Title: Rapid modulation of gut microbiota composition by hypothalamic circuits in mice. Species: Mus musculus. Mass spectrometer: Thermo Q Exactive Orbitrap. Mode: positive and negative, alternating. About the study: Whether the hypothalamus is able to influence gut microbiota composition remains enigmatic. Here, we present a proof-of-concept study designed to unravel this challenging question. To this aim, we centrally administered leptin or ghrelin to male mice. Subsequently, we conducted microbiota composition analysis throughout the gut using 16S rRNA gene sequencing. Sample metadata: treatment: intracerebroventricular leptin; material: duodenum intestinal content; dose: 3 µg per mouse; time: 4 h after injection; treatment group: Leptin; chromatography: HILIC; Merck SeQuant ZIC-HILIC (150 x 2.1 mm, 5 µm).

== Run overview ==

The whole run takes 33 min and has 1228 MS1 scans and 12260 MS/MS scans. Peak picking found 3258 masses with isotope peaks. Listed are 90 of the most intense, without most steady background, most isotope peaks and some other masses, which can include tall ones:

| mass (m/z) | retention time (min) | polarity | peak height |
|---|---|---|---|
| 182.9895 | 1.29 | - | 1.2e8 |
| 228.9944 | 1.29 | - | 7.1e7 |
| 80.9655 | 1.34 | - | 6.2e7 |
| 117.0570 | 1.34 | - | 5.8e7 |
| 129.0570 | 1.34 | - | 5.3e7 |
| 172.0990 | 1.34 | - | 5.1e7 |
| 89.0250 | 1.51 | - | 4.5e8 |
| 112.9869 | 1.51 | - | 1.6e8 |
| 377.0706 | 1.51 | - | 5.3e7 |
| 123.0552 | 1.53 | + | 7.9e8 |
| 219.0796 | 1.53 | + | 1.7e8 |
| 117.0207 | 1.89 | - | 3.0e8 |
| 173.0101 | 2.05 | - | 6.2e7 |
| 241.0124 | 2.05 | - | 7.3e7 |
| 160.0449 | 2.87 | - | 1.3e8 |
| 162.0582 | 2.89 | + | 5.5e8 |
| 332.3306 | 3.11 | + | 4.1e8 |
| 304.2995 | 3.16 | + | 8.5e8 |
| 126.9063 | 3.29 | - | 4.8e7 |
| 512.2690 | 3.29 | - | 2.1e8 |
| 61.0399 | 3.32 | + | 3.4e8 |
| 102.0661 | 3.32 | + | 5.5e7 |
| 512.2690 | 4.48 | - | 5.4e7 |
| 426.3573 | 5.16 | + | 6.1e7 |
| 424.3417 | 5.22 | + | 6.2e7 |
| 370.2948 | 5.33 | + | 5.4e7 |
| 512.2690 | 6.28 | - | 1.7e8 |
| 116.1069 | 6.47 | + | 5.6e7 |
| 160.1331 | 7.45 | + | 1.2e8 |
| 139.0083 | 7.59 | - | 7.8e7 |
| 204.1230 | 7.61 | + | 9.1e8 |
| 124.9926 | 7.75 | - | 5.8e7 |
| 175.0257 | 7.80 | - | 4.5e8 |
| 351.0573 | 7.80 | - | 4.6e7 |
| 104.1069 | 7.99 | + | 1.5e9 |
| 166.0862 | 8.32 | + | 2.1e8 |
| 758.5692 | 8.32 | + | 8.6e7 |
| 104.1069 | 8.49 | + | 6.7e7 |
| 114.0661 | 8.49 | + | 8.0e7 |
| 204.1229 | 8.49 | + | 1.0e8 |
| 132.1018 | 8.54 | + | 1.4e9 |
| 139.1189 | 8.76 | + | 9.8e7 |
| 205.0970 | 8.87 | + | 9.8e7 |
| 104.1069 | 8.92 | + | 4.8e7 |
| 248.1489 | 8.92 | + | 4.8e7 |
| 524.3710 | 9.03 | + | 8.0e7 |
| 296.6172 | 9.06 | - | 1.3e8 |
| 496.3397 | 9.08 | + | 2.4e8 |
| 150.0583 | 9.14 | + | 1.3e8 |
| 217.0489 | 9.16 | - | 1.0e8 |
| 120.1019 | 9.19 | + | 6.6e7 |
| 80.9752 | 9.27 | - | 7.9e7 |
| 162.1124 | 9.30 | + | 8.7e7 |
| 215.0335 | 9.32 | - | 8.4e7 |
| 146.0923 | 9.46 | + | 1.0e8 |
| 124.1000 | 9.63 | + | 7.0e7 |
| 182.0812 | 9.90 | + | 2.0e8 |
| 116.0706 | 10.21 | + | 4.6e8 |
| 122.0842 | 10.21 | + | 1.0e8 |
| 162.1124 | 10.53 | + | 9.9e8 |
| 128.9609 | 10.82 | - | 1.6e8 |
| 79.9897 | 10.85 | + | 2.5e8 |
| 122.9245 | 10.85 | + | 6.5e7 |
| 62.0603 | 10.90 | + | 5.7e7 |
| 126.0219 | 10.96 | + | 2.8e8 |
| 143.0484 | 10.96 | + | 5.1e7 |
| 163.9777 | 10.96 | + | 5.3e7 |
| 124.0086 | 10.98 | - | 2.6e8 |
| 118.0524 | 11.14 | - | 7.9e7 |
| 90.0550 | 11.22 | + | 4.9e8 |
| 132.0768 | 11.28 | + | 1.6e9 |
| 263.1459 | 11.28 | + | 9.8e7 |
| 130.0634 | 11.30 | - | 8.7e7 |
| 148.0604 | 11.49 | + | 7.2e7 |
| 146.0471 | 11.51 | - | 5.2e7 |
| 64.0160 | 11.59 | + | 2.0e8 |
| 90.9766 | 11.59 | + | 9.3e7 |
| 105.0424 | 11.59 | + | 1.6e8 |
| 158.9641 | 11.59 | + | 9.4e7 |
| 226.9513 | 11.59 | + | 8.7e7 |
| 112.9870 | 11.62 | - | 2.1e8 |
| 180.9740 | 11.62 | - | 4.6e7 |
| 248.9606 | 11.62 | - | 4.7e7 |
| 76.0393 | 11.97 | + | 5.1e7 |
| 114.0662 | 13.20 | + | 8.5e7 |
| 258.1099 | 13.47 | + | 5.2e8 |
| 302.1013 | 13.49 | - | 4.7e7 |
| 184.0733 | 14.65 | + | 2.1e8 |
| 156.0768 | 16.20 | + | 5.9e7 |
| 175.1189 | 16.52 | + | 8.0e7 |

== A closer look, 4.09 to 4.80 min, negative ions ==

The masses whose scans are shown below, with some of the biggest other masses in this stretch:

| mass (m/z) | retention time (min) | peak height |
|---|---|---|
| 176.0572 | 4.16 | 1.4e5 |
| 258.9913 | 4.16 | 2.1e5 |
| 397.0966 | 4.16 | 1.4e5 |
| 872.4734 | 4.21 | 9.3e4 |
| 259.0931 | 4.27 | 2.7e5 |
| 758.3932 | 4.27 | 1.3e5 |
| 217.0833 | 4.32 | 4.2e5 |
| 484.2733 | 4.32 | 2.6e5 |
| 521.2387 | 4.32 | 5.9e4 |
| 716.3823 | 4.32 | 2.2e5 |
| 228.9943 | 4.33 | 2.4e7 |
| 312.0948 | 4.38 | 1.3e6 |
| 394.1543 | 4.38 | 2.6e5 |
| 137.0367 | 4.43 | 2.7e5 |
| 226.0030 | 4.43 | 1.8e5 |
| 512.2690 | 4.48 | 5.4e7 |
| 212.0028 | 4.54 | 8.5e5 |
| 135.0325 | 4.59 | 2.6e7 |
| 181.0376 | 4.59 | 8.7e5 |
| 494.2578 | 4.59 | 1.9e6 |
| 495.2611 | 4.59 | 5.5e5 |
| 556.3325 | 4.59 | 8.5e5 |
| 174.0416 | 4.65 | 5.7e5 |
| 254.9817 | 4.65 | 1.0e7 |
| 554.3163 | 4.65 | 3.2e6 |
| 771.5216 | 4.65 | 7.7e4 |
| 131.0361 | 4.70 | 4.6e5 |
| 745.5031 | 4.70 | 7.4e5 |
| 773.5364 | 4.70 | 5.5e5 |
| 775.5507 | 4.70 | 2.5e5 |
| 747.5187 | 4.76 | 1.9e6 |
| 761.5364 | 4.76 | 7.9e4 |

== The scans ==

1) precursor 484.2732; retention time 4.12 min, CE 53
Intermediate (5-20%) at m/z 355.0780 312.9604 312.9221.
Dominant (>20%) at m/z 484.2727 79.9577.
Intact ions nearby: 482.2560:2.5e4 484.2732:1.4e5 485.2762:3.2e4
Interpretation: Tentatively CC(CC(=O)NCCS(=O)(=O)O)C1CCC2C3C(O)CC4CC(O)CCC4(C)C3CCC12C or a related isomer (C25H43NO6S, [M-H]-). This scan alone may not settle the call.
Ranked candidates for C25H43NO6S [M-H]-: 10% CC(CC(=O)NCCS(=O)(=O)O)C1CCC2C3C(O)CC4CC(O)CCC4(C)C3CCC12C; 4% CC12CCC(O)CC1CCC1C2CC(O)C2(C)C(CCCC(=O)NCCS(=O)(=O)O)CCC12; 86% other

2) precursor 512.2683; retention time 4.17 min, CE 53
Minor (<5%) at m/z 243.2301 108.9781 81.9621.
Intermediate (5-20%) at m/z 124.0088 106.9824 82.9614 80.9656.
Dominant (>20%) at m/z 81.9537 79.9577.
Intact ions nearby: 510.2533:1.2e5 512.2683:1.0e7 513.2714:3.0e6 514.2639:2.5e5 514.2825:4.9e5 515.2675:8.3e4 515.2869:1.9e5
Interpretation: Likely formula C26H43NO7S ([M-H]-, ion C26H42NO7S-). Class: Steroids and steroid derivatives.
Assigned peaks: 80.9656 HO3S-
Ranked candidates for C26H43NO7S [M-H]-: 15% CC(C=CC(=O)NCCS(=O)(=O)O)C1CCC2C3C(O)C(O)C4CC(O)CCC4(C)C3CCC12C; 3% CC(CCC(=O)NCCS(=O)(=O)O)C1CCC2C3C(O)C=C4CC(O)CCC4(C)C3CC(O)C12C (in silico); 82% other

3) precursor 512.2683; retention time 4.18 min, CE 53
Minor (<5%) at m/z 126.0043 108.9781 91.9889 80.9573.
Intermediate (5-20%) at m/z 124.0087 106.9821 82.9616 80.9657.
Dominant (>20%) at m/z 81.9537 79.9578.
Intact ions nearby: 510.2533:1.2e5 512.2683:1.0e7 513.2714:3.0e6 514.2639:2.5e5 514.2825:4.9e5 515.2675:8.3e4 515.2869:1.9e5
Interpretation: Likely formula C26H43NO7S ([M-H]-, ion C26H42NO7S-). Class: Steroids and steroid derivatives.
Assigned peaks: 80.9657 HO3S-
Ranked candidates for C26H43NO7S [M-H]-: 15% CC(C=CC(=O)NCCS(=O)(=O)O)C1CCC2C3C(O)C(O)C4CC(O)CCC4(C)C3CCC12C; 3% CC(CCC(=O)NCCS(=O)(=O)O)C1CCC2C3C(O)C=C4CC(O)CCC4(C)C3CC(O)C12C (in silico); 82% other

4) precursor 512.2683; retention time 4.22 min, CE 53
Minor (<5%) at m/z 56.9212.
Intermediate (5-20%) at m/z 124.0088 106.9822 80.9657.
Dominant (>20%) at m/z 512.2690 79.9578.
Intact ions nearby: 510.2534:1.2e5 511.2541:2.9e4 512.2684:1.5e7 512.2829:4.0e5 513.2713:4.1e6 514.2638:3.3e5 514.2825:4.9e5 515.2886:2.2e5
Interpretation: Likely formula C26H43NO7S ([M-H]-, ion C26H42NO7S-). Class: Steroids and steroid derivatives.
Assigned peaks: 80.9657 HO3S-; 512.2690 precursor
Ranked candidates for C26H43NO7S [M-H]-: 9% CC(C=CC(=O)NCCS(=O)(=O)O)C1CCC2C3C(O)C(O)C4CC(O)CCC4(C)C3CCC12C; 4% CC(CCC(=O)NCCS(=O)(=O)O)C1CCC2C3C(O)C=C4CC(O)CCC4(C)C3CC(O)C12C (in silico); 87% other

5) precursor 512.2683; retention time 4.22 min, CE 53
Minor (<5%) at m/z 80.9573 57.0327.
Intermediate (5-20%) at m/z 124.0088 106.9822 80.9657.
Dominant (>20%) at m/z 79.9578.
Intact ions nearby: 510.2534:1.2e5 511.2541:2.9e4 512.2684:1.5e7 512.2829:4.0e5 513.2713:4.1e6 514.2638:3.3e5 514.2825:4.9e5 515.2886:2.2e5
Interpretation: Likely formula C26H43NO7S ([M-H]-, ion C26H42NO7S-). Class: Steroids and steroid derivatives.
Assigned peaks: 80.9657 HO3S-
Ranked candidates for C26H43NO7S [M-H]-: 9% CC(C=CC(=O)NCCS(=O)(=O)O)C1CCC2C3C(O)C(O)C4CC(O)CCC4(C)C3CCC12C; 4% CC(CCC(=O)NCCS(=O)(=O)O)C1CCC2C3C(O)C=C4CC(O)CCC4(C)C3CC(O)C12C (in silico); 87% other

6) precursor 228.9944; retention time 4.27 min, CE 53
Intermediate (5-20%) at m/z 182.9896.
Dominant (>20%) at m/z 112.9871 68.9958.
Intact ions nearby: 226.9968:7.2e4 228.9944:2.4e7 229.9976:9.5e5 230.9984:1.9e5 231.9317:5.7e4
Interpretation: Best ion formula, uncertain: C4H3F6O4-.
Assigned peaks: 68.9958 CF3-; 182.9896 C3HF6O2- (CH2O2 lost)

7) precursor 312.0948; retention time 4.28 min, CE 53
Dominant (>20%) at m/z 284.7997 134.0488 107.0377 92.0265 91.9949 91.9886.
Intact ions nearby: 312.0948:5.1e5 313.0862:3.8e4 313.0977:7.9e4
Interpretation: [M+HCOO]- of C10H13N5O4; best candidate, uncertain: Adenosine, Nc1ncnc2c1ncn2C1OC(CO)C(O)C1O.
Assigned peaks: 107.0377 C6H5NO-•; 134.0488 C7H6N2O-•
Ranked candidates for C10H13N5O4 [M+HCOO]-: 66% Adenosine, Nc1ncnc2c1ncn2C1OC(CO)C(O)C1O; 34% other

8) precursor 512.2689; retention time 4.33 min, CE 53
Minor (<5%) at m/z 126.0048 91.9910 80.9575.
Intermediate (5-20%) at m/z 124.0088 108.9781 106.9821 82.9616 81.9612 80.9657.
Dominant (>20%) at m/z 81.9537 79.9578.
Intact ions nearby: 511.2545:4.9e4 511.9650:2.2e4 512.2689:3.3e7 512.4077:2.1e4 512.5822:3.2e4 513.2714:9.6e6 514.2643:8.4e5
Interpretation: Likely formula C26H43NO7S ([M-H]-, ion C26H42NO7S-). Class: Steroids and steroid derivatives.
Assigned peaks: 80.9657 HO3S-
Ranked candidates for C26H43NO7S [M-H]-: 15% CC(C=CC(=O)NCCS(=O)(=O)O)C1CCC2C3C(O)C(O)C4CC(O)CCC4(C)C3CCC12C; 3% CC(CCC(=O)NCCS(=O)(=O)O)C1CCC2C3C(O)C=C4CC(O)CCC4(C)C3CC(O)C12C (in silico); 82% other

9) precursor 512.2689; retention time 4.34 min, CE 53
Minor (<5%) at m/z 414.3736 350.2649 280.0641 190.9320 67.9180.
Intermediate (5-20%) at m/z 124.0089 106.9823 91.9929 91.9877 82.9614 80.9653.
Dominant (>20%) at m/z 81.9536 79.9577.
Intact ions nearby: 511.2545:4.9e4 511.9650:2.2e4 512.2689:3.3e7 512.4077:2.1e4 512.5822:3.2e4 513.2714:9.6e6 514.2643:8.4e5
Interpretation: Likely formula C26H43NO7S ([M-H]-, ion C26H42NO7S-). Class: Steroids and steroid derivatives.
Assigned peaks: 80.9653 HO3S-
Ranked candidates for C26H43NO7S [M-H]-: 15% CC(C=CC(=O)NCCS(=O)(=O)O)C1CCC2C3C(O)C(O)C4CC(O)CCC4(C)C3CCC12C; 3% CC(CCC(=O)NCCS(=O)(=O)O)C1CCC2C3C(O)C=C4CC(O)CCC4(C)C3CC(O)C12C (in silico); 82% other

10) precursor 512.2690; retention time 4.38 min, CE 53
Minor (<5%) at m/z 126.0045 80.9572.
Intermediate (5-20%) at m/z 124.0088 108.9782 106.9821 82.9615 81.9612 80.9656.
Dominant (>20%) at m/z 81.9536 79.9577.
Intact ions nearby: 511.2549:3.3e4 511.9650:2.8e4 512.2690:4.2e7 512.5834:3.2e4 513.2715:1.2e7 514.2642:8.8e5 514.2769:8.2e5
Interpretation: Likely formula C26H43NO7S ([M-H]-, ion C26H42NO7S-). Class: Steroids and steroid derivatives.
Assigned peaks: 80.9656 HO3S-
Ranked candidates for C26H43NO7S [M-H]-: 15% CC(C=CC(=O)NCCS(=O)(=O)O)C1CCC2C3C(O)C(O)C4CC(O)CCC4(C)C3CCC12C; 3% CC(CCC(=O)NCCS(=O)(=O)O)C1CCC2C3C(O)C=C4CC(O)CCC4(C)C3CC(O)C12C (in silico); 82% other

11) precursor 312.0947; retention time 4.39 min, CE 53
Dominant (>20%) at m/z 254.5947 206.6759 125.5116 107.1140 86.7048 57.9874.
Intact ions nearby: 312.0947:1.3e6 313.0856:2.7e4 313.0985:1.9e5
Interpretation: Best ion formula, uncertain: C11H14N5O6-. This scan alone may not settle the call. Some main peaks are unassigned, so the spectrum may be mixed.

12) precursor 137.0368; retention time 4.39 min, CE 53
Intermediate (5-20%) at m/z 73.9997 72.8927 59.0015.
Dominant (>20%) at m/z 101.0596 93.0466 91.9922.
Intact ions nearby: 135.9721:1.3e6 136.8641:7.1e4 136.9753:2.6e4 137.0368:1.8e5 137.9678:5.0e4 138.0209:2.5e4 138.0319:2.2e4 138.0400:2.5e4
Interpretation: Losses from the precursor: HCl to 101.0596, CO2 to 93.0466.

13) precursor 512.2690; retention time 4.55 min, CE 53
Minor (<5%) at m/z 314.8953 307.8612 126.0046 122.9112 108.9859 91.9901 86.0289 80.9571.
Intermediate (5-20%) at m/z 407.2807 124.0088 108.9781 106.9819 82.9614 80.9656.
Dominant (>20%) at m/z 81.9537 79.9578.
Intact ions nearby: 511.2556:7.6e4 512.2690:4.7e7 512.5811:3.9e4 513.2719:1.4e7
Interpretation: Likely formula C26H43NO7S ([M-H]-, ion C26H42NO7S-). Class: Steroids and steroid derivatives.
Assigned peaks: 80.9656 HO3S-; 106.9819 C2H3O3S-; 407.2807 C24H39O5-
Ranked candidates for C26H43NO7S [M-H]-: 15% CC(C=CC(=O)NCCS(=O)(=O)O)C1CCC2C3C(O)C(O)C4CC(O)CCC4(C)C3CCC12C; 3% CC(CCC(=O)NCCS(=O)(=O)O)C1CCC2C3C(O)C=C4CC(O)CCC4(C)C3CC(O)C12C (in silico); 82% other

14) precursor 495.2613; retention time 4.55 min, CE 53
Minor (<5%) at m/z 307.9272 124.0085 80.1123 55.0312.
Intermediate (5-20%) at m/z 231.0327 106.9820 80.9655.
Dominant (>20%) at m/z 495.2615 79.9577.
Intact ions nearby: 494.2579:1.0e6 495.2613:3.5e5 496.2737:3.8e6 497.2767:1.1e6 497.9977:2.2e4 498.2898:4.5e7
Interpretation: Likely formula C26H41NO6S ([M-H]-, ion C26H40NO6S-). Class: Steroids and steroid derivatives. The selected precursor is its M+1 isotope peak.

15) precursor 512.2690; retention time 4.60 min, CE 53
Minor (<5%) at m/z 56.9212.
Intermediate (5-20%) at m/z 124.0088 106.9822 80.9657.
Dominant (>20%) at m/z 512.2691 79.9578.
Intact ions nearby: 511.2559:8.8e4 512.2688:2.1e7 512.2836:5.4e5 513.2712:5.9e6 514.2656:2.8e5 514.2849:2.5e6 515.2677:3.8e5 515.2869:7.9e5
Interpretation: Likely formula C26H43NO7S ([M-H]-, ion C26H42NO7S-). Class: Steroids and steroid derivatives.
Assigned peaks: 80.9657 HO3S-; 512.2691 precursor
Ranked candidates for C26H43NO7S [M-H]-: 9% CC(C=CC(=O)NCCS(=O)(=O)O)C1CCC2C3C(O)C(O)C4CC(O)CCC4(C)C3CCC12C; 4% CC(CCC(=O)NCCS(=O)(=O)O)C1CCC2C3C(O)C=C4CC(O)CCC4(C)C3CC(O)C12C (in silico); 87% other

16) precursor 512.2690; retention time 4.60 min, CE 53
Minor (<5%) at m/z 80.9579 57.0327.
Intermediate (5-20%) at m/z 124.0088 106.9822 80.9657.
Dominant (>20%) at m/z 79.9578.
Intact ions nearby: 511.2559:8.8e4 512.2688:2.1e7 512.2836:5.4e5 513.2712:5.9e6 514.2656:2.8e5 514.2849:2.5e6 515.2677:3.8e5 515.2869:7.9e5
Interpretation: Likely formula C26H43NO7S ([M-H]-, ion C26H42NO7S-). Class: Steroids and steroid derivatives.
Assigned peaks: 80.9657 HO3S-
Ranked candidates for C26H43NO7S [M-H]-: 9% CC(C=CC(=O)NCCS(=O)(=O)O)C1CCC2C3C(O)C(O)C4CC(O)CCC4(C)C3CCC12C; 4% CC(CCC(=O)NCCS(=O)(=O)O)C1CCC2C3C(O)C=C4CC(O)CCC4(C)C3CC(O)C12C (in silico); 87% other

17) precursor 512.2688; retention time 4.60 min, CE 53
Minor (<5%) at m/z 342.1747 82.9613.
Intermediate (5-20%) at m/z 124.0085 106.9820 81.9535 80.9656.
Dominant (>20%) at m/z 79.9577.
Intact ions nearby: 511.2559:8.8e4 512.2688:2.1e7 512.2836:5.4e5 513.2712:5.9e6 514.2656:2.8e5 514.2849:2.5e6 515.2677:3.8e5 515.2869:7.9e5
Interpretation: Likely formula C26H43NO7S ([M-H]-, ion C26H42NO7S-). Class: Steroids and steroid derivatives.
Assigned peaks: 80.9656 HO3S-
Ranked candidates for C26H43NO7S [M-H]-: 15% CC(C=CC(=O)NCCS(=O)(=O)O)C1CCC2C3C(O)C(O)C4CC(O)CCC4(C)C3CCC12C; 3% CC(CCC(=O)NCCS(=O)(=O)O)C1CCC2C3C(O)C=C4CC(O)CCC4(C)C3CC(O)C12C (in silico); 82% other

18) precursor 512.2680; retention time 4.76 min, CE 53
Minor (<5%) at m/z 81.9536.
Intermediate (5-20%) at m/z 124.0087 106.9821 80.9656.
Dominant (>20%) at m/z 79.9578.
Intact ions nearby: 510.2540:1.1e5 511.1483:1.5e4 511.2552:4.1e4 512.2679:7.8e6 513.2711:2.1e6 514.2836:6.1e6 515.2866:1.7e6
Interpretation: Likely formula C26H43NO7S ([M-H]-, ion C26H42NO7S-). Class: Steroids and steroid derivatives.
Assigned peaks: 80.9656 HO3S-
Ranked candidates for C26H43NO7S [M-H]-: 9% CC(C=CC(=O)NCCS(=O)(=O)O)C1CCC2C3C(O)C(O)C4CC(O)CCC4(C)C3CCC12C; 4% CC(CCC(=O)NCCS(=O)(=O)O)C1CCC2C3C(O)C=C4CC(O)CCC4(C)C3CC(O)C12C (in silico); 87% other

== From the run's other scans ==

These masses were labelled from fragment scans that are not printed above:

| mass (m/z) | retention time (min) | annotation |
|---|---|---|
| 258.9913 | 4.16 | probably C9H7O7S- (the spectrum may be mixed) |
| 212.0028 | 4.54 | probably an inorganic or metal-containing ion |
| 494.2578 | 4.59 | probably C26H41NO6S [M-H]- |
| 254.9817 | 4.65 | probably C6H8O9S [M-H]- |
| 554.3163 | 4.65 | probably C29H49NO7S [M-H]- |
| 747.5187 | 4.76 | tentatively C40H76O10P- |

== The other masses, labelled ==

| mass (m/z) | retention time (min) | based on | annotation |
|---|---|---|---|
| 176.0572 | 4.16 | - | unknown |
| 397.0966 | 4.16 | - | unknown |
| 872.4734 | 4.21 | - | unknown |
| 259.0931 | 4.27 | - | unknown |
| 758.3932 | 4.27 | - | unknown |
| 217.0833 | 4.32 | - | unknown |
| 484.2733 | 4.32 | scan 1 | tentatively CC(CC(=O)NCCS(=O)(=O)O)C1CCC2C3C(O)CC4CC(O)CCC4(C)C3CCC12C or an isomer, C25H43NO6S [M-H]- |
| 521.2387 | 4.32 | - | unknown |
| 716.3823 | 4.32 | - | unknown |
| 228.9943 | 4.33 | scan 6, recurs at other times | tentatively C4H3F6O4- (perhaps background, or a peak's tail) |
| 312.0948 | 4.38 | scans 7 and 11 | tentatively Adenosine, C10H13N5O4 [M+HCOO]- |
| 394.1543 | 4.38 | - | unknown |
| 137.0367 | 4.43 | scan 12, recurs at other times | unknown (perhaps background, or a peak's tail) |
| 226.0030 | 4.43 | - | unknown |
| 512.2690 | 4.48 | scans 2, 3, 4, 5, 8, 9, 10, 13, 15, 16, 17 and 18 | probably C26H43NO7S [M-H]- |
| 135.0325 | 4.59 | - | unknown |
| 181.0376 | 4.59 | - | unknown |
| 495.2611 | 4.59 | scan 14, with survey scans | probably an isotope peak of 494.2578 |
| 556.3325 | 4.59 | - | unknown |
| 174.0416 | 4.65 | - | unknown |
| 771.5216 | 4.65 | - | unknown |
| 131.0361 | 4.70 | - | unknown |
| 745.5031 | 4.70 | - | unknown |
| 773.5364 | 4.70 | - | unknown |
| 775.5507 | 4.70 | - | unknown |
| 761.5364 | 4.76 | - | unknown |